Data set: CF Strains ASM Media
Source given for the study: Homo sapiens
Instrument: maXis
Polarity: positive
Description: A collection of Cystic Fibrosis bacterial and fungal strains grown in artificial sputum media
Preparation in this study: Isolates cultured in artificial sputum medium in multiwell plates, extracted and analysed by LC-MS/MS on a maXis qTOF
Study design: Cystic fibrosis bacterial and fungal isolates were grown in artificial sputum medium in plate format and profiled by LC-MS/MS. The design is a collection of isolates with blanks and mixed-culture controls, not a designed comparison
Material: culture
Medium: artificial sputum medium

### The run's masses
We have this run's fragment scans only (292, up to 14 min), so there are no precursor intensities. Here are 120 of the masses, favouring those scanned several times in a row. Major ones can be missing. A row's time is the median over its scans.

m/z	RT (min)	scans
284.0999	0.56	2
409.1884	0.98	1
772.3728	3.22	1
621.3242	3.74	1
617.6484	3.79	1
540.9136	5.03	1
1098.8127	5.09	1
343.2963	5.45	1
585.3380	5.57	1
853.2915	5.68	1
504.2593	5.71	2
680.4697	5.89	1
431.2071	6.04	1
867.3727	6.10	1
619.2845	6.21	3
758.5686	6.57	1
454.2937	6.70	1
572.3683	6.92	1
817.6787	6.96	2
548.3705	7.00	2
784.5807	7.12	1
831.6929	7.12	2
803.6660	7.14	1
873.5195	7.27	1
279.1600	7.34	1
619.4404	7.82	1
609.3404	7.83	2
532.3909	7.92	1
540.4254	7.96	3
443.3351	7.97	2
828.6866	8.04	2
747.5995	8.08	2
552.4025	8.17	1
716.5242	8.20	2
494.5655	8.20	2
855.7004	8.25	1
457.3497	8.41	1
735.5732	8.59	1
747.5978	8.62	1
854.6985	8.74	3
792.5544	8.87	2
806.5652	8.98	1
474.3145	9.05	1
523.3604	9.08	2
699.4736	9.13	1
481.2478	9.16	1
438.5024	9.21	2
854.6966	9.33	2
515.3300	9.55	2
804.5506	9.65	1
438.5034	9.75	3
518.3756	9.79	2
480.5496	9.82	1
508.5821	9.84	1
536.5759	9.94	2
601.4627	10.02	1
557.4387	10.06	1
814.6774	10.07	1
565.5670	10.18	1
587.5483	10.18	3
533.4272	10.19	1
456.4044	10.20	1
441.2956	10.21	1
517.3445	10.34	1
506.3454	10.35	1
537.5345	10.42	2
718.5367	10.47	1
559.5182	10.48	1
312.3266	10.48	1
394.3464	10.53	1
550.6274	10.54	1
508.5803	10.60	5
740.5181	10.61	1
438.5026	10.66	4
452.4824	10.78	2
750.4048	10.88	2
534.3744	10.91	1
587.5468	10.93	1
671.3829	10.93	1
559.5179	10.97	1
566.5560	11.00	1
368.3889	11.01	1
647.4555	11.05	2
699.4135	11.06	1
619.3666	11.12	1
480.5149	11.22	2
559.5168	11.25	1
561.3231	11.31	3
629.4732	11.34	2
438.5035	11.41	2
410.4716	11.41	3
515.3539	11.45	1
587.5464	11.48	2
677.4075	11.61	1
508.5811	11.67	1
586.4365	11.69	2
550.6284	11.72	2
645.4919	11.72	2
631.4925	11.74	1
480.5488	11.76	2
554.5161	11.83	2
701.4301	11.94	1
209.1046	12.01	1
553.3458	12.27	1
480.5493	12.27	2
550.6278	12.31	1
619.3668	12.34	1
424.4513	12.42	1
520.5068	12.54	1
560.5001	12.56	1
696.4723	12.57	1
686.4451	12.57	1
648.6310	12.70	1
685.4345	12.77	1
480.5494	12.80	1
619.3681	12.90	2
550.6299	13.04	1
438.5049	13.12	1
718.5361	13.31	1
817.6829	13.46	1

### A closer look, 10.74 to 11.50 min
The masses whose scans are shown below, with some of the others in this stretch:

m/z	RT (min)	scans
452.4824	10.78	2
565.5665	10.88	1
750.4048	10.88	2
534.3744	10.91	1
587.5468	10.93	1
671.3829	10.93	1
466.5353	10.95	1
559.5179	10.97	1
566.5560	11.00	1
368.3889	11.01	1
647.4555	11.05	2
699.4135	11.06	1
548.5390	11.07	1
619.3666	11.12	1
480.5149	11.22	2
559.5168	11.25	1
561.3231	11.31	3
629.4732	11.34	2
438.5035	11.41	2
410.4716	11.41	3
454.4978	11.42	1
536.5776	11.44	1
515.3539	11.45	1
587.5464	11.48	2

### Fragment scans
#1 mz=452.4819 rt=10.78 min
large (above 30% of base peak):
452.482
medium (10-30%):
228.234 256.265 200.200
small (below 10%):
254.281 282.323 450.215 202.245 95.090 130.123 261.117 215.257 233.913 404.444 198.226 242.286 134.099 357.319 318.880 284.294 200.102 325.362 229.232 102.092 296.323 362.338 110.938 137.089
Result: Tentative composition C30H62NO+.

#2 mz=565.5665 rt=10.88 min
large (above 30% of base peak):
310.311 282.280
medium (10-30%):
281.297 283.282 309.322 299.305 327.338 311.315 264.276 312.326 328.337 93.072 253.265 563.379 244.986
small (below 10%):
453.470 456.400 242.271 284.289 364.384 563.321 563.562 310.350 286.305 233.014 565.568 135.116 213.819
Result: Tentative composition C36H73N2O2+.
Candidates for C36H72N2O2 [M+H]+, with the chance of each: N-[2-(hexadecanoylamino)ethyl]octadecanamide, CCCCCCCCCCCCCCCCCC(=O)NCCNC(=O)CCCCCCCCCCCCCCC: 0.29; N-[4-(hexadecanoylamino)butyl]hexadecanamide, CCCCCCCCCCCCCCCC(=O)NCCCCNC(=O)CCCCCCCCCCCCCCC: 0.08; not listed: 0.63
Annotated peaks: 135.116: C10H15+; 253.265: C16H33N2+; 281.297: C18H37N2+; 282.280: C18H36NO+; 299.305: C18H39N2O+; 310.311: C20H40NO+; 312.326: C20H42NO+; 327.338: C20H43N2O+; 453.470: C30H61O2+; 565.568: C36H73N2O2+ (precursor)

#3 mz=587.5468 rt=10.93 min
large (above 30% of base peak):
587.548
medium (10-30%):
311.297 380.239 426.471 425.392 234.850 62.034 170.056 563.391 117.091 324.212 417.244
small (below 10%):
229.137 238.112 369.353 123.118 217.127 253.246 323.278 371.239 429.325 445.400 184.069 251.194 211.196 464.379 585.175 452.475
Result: Tentative composition C36H72N2NaO2+. Another ion of the same compound would help confirm this.

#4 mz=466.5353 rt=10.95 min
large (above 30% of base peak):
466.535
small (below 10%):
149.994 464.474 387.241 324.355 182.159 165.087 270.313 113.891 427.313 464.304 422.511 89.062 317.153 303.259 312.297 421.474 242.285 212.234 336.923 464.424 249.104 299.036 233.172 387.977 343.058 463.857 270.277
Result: Tentative composition C32H68N+.

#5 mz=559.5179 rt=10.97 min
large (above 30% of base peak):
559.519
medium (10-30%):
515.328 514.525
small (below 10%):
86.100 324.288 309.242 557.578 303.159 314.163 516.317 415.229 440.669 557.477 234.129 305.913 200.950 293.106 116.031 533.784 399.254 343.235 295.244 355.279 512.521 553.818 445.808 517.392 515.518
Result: Tentative composition C34H68N2NaO2+. Another ion of the same compound would help confirm this.

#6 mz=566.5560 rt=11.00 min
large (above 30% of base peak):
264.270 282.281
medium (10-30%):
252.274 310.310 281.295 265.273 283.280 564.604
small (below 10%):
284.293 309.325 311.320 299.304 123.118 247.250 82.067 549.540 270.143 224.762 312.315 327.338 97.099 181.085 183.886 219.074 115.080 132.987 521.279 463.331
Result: A weak lead: Cer 36:1;O2, C36H71NO3, [M+H]+.
Annotated peaks: 264.270: C18H34N+; 282.281: C18H36NO+; 284.293: C18H38NO+; 310.310: C20H40NO+

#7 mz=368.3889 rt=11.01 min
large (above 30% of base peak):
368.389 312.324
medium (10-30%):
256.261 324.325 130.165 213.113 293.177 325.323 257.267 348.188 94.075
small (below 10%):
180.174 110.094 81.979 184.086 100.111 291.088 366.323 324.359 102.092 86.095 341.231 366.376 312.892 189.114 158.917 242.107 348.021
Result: Tentative composition C24H50NO+.

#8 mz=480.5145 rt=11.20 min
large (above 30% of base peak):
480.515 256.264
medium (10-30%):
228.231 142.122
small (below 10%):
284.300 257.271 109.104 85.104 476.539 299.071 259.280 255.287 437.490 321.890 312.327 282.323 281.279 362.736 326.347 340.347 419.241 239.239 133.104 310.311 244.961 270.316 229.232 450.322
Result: Tentative composition C32H66NO+.

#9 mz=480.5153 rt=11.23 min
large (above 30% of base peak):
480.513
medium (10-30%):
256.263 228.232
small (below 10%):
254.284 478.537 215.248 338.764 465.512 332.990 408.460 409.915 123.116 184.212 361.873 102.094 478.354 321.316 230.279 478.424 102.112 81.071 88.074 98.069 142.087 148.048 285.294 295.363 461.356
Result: Tentative composition C32H66NO+.

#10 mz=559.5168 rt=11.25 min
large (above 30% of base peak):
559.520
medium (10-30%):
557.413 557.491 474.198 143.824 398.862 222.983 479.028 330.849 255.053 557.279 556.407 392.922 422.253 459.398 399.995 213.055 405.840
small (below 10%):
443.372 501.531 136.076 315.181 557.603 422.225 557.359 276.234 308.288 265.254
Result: Tentative composition C34H68N2NaO2+. Another ion of the same compound would help confirm this.

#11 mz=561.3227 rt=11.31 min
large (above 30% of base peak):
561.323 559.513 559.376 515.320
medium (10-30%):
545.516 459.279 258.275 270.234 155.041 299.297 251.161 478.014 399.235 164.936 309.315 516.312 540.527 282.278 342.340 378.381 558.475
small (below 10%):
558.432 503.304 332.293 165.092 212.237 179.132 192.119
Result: Tentative composition C26H50NaO11+. The call may need more than this one scan.

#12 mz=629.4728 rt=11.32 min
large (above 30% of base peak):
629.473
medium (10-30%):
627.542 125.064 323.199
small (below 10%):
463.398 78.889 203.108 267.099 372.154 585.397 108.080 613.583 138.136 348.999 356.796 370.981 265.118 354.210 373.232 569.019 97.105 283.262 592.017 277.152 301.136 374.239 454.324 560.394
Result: Tentative composition C37H66NaO6+. A better scan would help confirm this.

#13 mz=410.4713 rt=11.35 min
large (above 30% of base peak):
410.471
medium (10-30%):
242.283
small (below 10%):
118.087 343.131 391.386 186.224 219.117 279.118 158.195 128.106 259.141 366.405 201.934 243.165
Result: Tentative composition C28H60N+.

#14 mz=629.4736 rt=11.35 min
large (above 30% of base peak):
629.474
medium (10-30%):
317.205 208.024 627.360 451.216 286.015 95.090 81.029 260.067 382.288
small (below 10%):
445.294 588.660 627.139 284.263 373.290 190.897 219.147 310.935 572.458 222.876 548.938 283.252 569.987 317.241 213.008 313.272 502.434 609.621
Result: Tentative composition C37H66NaO6+. A better scan would help confirm this.

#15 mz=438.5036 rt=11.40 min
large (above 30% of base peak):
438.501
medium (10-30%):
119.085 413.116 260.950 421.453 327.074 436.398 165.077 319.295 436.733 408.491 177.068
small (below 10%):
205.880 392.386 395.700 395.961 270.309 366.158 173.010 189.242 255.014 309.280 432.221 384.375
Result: Tentative composition C30H64N+.

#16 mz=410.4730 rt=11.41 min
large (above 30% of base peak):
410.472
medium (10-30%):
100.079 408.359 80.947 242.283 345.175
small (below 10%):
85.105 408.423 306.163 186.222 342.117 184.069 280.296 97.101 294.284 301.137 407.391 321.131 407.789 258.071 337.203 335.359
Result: Tentative composition C28H60N+. A better scan would help confirm this.

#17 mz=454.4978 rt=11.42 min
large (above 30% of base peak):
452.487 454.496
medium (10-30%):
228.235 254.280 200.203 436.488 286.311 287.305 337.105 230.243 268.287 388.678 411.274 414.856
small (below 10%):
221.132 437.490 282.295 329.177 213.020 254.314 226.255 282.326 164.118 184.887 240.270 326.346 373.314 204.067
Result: Tentative composition C30H64NO+.

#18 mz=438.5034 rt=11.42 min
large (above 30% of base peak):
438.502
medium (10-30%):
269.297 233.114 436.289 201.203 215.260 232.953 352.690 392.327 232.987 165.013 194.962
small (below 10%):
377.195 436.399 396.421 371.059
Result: Tentative composition C30H64N+. A better scan would help confirm this. Much of the strong signal is not assigned to this ion.

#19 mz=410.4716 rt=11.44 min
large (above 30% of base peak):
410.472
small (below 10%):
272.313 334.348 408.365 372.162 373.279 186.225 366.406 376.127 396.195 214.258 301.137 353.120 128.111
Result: Tentative composition C28H60N+. A better scan would help confirm this.

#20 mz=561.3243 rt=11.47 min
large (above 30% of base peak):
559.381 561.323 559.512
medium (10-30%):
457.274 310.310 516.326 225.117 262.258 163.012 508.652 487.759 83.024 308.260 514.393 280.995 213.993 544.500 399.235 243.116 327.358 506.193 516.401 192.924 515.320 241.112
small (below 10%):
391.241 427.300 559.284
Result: Precursor loses CH2O2 to 515.320. Small ions: 83.024 C3H3N2O+.

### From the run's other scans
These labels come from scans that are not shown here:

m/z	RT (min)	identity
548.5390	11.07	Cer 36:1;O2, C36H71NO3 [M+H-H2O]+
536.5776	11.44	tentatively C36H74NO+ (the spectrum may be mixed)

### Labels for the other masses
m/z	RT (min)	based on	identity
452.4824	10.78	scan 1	tentatively C30H62NO+
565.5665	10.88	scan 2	tentatively C36H73N2O2+
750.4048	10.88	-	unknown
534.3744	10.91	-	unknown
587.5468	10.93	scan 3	tentatively C36H72N2NaO2+
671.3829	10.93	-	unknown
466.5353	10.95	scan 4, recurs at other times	tentatively C32H68N+ (perhaps background, or a peak's tail)
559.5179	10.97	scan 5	tentatively C34H68N2NaO2+
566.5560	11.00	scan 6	tentatively Cer 36:1;O2, C36H71NO3 [M+H]+
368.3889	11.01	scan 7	tentatively C24H50NO+
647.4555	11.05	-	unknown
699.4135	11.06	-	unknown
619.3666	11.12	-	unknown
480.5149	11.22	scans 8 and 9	tentatively C32H66NO+
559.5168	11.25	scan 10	tentatively C34H68N2NaO2+
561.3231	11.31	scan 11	tentatively C26H50NaO11+
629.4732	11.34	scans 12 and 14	tentatively C37H66NaO6+
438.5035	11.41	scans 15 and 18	tentatively C30H64N+
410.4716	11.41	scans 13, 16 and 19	tentatively C28H60N+
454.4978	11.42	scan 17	tentatively C30H64NO+
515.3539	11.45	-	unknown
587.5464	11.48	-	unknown